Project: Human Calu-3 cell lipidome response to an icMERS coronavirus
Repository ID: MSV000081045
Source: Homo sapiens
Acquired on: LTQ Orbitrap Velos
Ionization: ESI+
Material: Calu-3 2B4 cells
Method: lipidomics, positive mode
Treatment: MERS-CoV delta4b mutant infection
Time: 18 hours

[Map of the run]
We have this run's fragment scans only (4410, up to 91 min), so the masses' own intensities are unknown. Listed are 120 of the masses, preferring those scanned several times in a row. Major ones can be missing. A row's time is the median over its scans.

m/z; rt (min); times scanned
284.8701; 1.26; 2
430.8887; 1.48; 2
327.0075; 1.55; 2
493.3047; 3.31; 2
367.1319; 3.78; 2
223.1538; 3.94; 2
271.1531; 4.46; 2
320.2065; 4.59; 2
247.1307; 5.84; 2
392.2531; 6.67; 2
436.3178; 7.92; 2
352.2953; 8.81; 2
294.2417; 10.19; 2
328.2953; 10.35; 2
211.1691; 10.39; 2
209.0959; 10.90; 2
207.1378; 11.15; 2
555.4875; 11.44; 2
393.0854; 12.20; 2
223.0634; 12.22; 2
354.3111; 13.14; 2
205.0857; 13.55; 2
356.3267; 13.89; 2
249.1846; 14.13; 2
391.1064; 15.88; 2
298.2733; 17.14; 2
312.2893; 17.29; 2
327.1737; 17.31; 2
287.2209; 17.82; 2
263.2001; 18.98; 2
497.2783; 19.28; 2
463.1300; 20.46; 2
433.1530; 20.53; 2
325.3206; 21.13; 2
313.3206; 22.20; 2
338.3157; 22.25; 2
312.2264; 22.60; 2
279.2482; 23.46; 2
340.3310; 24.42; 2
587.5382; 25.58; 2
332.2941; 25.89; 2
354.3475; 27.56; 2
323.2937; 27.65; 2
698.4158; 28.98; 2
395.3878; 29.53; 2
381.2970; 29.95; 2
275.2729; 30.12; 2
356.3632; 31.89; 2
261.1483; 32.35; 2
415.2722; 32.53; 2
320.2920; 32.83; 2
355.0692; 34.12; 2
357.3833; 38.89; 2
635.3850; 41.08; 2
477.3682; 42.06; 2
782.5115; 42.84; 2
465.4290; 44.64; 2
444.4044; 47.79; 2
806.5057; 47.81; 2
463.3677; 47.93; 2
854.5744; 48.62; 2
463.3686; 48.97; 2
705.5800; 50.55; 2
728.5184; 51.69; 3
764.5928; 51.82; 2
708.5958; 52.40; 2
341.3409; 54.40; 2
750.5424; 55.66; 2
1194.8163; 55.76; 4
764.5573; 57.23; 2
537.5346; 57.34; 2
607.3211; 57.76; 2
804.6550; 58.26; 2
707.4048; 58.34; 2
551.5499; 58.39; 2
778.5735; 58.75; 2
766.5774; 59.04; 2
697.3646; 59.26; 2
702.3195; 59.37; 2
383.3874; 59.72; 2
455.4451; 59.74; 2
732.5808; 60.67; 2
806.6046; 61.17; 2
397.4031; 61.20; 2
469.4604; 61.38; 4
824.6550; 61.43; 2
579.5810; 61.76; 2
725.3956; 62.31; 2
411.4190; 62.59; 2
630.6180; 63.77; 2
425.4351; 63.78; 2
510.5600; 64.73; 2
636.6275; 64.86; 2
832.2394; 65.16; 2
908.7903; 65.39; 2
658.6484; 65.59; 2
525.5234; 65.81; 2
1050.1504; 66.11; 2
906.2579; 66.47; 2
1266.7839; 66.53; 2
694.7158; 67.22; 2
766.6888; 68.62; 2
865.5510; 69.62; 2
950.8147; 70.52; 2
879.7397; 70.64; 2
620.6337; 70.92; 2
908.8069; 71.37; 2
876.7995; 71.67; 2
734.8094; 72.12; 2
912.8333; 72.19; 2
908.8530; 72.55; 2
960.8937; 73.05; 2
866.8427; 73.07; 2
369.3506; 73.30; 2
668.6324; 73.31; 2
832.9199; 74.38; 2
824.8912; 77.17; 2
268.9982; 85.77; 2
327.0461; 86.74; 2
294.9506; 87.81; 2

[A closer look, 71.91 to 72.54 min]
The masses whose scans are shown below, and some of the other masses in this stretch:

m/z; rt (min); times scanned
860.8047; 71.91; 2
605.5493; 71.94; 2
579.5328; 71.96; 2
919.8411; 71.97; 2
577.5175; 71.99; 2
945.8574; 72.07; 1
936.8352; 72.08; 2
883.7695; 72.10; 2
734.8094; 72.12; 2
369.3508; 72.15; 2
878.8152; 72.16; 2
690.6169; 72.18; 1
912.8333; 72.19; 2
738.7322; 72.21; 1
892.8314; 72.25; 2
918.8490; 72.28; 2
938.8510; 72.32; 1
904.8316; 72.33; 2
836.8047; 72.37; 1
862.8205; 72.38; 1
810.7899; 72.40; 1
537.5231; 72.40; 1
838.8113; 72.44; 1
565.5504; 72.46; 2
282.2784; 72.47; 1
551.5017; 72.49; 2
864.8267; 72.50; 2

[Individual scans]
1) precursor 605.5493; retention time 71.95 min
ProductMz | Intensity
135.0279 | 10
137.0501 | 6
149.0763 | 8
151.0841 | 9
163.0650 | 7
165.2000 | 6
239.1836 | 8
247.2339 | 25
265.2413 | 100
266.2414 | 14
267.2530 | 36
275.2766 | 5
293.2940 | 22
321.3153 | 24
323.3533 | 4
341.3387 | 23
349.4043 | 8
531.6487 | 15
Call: The ion is C39H73O4+. This scan alone may not settle the call.

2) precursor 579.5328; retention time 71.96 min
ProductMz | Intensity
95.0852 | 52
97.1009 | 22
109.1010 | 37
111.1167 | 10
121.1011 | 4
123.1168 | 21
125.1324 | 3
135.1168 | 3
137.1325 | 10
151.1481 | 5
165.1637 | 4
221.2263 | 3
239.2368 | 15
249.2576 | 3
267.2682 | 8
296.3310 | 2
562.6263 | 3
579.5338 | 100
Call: Ion formula probably C37H71O4+.
Fragment ions:
95.0852 C7H11+
97.1009 C7H13+
109.1010 C8H13+
111.1167 C8H15+
121.1011 C9H13+
123.1168 C9H15+
125.1324 C9H17+
135.1168 C10H15+
137.1325 C10H17+
151.1481 C11H19+
165.1637 C12H21+
221.2263 C16H29+
239.2368 C16H31O+
249.2576 C18H33+
267.2682 C18H35O+
579.5338 C37H71O4+ precursor

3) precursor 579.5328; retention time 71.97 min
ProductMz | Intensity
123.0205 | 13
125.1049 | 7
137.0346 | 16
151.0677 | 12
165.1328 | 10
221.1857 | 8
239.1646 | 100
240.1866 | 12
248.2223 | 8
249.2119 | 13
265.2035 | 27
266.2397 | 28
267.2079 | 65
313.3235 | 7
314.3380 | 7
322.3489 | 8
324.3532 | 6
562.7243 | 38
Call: The ion is C37H71O4+. This scan alone may not settle the call.

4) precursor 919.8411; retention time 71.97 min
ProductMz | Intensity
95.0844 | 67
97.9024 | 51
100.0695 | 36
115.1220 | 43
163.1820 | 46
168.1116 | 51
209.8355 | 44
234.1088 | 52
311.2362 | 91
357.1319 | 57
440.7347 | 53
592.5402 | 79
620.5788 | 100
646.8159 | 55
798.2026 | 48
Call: Ion formula probably C57H111N2O6+. This ion alone may not settle the call.

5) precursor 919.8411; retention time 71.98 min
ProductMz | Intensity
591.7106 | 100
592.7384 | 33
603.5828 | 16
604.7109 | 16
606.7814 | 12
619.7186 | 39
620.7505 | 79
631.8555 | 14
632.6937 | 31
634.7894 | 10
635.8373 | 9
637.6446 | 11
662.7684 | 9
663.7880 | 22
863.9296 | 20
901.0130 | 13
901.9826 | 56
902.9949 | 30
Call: Ion formula probably C57H111N2O6+. This ion alone may not settle the call.

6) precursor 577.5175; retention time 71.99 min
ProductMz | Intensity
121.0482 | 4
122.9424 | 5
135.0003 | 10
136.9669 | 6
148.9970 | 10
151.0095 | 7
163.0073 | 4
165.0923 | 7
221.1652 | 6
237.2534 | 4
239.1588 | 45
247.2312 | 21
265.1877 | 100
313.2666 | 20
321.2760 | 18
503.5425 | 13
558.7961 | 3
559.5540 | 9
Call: The ion is C37H69O4+. This scan alone may not settle the call.

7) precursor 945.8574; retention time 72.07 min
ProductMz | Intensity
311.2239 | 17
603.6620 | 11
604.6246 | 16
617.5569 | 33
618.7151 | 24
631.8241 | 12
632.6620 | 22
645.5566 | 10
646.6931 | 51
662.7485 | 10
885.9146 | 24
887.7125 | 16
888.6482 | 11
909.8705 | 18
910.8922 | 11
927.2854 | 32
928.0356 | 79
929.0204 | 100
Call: Ion formula probably C59H113N2O6+. This ion alone may not settle the call.

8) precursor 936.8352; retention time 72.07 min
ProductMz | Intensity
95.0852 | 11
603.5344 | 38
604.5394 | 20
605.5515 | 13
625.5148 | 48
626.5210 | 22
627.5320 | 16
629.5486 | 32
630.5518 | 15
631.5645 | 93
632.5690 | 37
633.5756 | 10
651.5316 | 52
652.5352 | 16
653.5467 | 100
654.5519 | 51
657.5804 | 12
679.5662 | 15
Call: Ion formula probably C61H110NO5+.

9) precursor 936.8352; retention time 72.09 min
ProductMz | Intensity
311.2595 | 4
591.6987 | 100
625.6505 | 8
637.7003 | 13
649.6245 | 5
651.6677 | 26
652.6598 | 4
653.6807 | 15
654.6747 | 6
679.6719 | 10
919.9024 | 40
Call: Ion formula probably C61H110NO5+. This scan alone may not settle the call.

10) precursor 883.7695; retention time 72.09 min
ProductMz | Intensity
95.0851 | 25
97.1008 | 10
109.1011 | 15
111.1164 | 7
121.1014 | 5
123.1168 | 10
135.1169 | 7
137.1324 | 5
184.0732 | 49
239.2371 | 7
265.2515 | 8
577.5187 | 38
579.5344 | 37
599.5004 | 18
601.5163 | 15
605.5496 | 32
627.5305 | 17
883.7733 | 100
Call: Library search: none. No formula scored well. Small ions: 137.1324 C10H17+, 135.1169 C10H15+, 123.1168 C9H15+, 121.1014 C9H13+, 111.1164 C8H15+, 109.1011 C8H13+, 97.1008 C7H13+, 95.0851 C7H11+.

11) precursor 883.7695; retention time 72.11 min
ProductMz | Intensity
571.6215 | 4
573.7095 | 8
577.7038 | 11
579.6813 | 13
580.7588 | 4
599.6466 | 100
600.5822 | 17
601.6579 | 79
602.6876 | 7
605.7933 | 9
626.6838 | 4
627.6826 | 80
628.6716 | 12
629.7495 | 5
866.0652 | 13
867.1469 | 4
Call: The ion is C55H104NaO6+. This scan alone may not settle the call.

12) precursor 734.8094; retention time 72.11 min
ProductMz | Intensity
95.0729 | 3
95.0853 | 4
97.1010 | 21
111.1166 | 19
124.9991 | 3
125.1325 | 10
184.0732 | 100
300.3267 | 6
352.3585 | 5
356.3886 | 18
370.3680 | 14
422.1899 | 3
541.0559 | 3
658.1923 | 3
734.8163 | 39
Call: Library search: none. No formula scored well. Small ions: 125.1325 C9H17+, 111.1166 C8H15+, 97.1010 C7H13+.

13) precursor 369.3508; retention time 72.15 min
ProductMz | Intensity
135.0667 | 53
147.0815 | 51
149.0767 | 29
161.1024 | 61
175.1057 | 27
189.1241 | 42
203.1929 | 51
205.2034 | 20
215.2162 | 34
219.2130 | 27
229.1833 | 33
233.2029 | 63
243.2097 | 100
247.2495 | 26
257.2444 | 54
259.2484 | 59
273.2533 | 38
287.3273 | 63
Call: Ion formula probably C27H45+. Much of the strong signal is not assigned to this ion.

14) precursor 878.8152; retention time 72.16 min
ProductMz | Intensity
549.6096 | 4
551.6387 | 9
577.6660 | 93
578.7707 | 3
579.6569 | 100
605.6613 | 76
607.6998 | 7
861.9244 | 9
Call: Ion formula probably C55H108NO6+. This scan alone may not settle the call. Estimated probability 0.70.
Fragment ions:
577.6660 C41H85+
605.6613 C42H85O+

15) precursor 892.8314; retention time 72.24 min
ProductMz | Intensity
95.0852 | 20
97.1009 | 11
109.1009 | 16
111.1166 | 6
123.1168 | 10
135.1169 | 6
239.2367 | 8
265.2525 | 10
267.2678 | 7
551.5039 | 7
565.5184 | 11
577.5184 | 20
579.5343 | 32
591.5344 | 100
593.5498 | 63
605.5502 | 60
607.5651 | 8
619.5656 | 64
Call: [M+NH4]+ of TG 53:1, C56H106O6 (rule-based lipid annotation). Only the total of carbons and double bonds is known.
Fragment ions:
95.0852 C7H11+
97.1009 C7H13+
109.1009 C8H13+
111.1166 C8H15+
123.1168 C9H15+
135.1169 C10H15+
239.2367 C16H31O+
265.2525 C18H33O+
267.2678 C18H35O+
551.5039 C35H67O4+
565.5184 C36H69O4+
577.5184 C37H69O4+
579.5343 C37H71O4+
591.5344 C38H71O4+
593.5498 C38H73O4+
605.5502 C39H73O4+
607.5651 C39H75O4+
619.5656 C40H75O4+

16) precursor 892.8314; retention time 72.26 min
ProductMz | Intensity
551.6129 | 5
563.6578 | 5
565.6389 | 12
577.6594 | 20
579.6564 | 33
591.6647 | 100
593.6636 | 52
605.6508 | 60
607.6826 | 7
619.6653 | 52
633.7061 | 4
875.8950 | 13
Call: The ion is C56H110NO6+. This scan alone may not settle the call.

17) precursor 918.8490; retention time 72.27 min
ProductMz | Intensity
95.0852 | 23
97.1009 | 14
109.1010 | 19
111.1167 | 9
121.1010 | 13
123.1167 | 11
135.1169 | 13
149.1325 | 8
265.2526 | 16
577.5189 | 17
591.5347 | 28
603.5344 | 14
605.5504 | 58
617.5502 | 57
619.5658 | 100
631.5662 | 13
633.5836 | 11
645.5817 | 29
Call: Level 3: TG 55:2 | C58H108O6 | [M+NH4]+.
Fragment ions:
95.0852 C7H11+
97.1009 C7H13+
109.1010 C8H13+
111.1167 C8H15+
121.1010 C9H13+
123.1167 C9H15+
135.1169 C10H15+
149.1325 C11H17+
265.2526 C18H33O+
577.5189 C37H69O4+
591.5347 C38H71O4+
603.5344 C39H71O4+
605.5504 C39H73O4+
617.5502 C40H73O4+
619.5658 C40H75O4+
631.5662 C41H75O4+
633.5836 C41H77O4+
645.5817 C42H77O4+

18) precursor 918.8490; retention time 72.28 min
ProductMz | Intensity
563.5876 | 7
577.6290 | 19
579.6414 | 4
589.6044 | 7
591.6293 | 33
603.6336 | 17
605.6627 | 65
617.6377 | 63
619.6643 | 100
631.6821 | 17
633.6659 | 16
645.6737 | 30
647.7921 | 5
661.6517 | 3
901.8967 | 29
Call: Ion formula probably C58H112NO6+. This scan alone may not settle the call.

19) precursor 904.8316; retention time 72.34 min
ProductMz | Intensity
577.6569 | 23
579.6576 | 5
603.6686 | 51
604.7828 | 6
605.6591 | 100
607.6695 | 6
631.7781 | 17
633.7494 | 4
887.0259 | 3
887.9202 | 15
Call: The ion is C57H110NO6+. Estimated probability 0.97. Class: Glycerolipids.
Fragment ions:
605.6591 C42H85O+

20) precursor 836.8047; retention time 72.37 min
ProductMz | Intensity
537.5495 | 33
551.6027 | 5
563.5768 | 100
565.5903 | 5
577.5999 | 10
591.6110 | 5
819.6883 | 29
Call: Ion formula probably C53H106NO5+. Estimated probability 0.87.
Fragment ions:
563.5768 C38H75O2+
565.5903 C38H77O2+

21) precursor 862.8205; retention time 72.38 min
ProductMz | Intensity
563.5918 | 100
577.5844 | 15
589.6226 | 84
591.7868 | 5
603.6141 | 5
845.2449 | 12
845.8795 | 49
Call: Ion formula probably C55H108NO5+. This scan alone may not settle the call.

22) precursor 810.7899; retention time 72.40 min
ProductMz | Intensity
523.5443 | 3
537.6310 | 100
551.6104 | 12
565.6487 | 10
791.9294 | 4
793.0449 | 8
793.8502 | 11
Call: Ion formula probably C51H104NO5+.

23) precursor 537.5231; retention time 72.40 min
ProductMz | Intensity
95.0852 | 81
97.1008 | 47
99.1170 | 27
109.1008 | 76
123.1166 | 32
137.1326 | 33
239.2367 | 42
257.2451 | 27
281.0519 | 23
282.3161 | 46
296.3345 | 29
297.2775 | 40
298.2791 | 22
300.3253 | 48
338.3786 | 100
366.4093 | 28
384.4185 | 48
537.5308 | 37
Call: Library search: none. No formula scored well. Small ions: 137.1326 C10H17+, 123.1166 C9H15+, 109.1008 C8H13+, 99.1170 C7H15+, 97.1008 C7H13+, 95.0852 C7H11+.

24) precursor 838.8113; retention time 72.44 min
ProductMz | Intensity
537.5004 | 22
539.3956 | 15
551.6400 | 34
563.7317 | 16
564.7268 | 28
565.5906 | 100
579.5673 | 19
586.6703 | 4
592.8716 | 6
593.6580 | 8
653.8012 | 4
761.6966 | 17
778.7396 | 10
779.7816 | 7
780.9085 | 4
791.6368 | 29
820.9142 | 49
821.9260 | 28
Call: Ion formula probably C53H106NO5+. What was isolated is the M+2 isotope of that ion.

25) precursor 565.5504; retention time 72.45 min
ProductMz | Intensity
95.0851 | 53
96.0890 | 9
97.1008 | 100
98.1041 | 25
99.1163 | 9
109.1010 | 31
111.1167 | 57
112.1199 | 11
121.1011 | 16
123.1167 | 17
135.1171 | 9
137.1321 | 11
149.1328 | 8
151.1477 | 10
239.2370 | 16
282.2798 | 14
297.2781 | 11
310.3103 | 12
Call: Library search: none. No formula scored well. Small ions: 151.1477 C11H19+, 149.1328 C11H17+, 137.1321 C10H17+, 135.1171 C10H15+, 123.1167 C9H15+, 121.1011 C9H13+, 111.1167 C8H15+, 109.1010 C8H13+, 99.1163 C7H15+, 97.1008 C7H13+, 95.0851 C7H11+.

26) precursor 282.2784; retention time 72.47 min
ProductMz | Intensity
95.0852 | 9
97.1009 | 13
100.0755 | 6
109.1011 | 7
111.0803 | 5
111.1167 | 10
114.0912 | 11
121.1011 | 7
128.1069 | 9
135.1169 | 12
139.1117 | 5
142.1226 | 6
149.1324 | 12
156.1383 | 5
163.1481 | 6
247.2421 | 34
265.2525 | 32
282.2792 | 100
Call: A weak lead: FA 18:1 amide, C18H35NO, [M+H]+. Estimated probability 0.61.
Fragment ions:
95.0852 C7H11+ (loss of C11H25NO)
97.1009 C7H13+ (loss of C11H23NO)
100.0755 C5H10NO+ (loss of C13H26)
109.1011 C8H13+ (loss of C10H23NO)
111.0803 C7H11O+ (loss of C11H25N)
111.1167 C8H15+ (loss of C10H21NO)
114.0912 C6H12NO+ (loss of C12H24)
121.1011 C9H13+
128.1069 C7H14NO+ (loss of C11H22)
135.1169 C10H15+
139.1117 C9H15O+ (loss of C9H21N)
142.1226 C8H16NO+ (loss of C10H20)
149.1324 C11H17+
156.1383 C9H18NO+ (loss of C9H18)
247.2421 C18H31+ (loss of H2O + NH3)
265.2525 C18H33O+ (loss of NH3)
282.2792 C18H36NO+ precursor

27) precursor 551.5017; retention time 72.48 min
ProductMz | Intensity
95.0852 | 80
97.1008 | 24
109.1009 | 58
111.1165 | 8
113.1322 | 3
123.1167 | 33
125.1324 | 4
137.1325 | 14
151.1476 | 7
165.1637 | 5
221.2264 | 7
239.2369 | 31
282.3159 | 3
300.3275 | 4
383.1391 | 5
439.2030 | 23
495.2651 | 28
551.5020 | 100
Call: The ion is C35H67O4+. Estimated probability 1.00.
Fragment ions:
95.0852 C7H11+
97.1008 C7H13+
109.1009 C8H13+
111.1165 C8H15+
123.1167 C9H15+
125.1324 C9H17+
137.1325 C10H17+
151.1476 C11H19+
165.1637 C12H21+
221.2264 C16H29+
239.2369 C16H31O+
551.5020 C35H67O4+ precursor

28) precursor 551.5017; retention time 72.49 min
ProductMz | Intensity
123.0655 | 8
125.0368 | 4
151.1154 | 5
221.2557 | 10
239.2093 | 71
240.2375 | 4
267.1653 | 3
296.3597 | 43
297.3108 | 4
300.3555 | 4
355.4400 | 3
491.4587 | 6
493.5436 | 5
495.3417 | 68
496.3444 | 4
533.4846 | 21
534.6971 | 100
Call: The ion is C35H67O4+. This scan alone may not settle the call.

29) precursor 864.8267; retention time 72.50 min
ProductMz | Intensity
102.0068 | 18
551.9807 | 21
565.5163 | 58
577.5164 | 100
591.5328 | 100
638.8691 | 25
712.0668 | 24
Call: Ion formula probably C55H108NO5+. What was isolated is the M+2 isotope of that ion.

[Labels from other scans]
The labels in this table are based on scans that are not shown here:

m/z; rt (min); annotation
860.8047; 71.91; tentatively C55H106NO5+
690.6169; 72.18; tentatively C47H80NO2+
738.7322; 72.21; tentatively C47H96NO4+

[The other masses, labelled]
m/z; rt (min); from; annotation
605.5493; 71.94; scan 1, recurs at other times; probably C39H73O4+ (perhaps background, or a peak's tail)
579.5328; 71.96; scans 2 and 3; tentatively C37H71O4+
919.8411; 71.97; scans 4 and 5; tentatively C57H111N2O6+
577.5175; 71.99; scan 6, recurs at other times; probably C37H69O4+ (perhaps background, or a peak's tail)
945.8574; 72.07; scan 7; tentatively C59H113N2O6+
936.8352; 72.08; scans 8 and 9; tentatively C61H110NO5+
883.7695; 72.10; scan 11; probably C55H104NaO6+
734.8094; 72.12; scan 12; no label
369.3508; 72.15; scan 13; tentatively C27H45+ (the spectrum may be mixed)
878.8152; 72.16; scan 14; tentatively C55H108NO6+
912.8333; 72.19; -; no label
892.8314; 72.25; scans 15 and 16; TG 53:1, C56H106O6 [M+NH4]+
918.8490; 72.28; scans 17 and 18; TG 55:2, C58H108O6 [M+NH4]+
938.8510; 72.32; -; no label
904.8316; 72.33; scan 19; C57H110NO6+
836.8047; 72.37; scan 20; tentatively C53H106NO5+
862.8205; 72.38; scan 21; tentatively C55H108NO5+
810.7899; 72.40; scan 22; tentatively C51H104NO5+
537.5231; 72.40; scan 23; no label
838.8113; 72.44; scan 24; perhaps an isotope peak of C53H106NO5+
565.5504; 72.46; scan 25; no label
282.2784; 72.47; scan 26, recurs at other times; tentatively FA 18:1 amide, C18H35NO [M+H]+, usually a lab contaminant (perhaps background, or a peak's tail)
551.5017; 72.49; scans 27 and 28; C35H67O4+
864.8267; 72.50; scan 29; perhaps an isotope peak of C55H108NO5+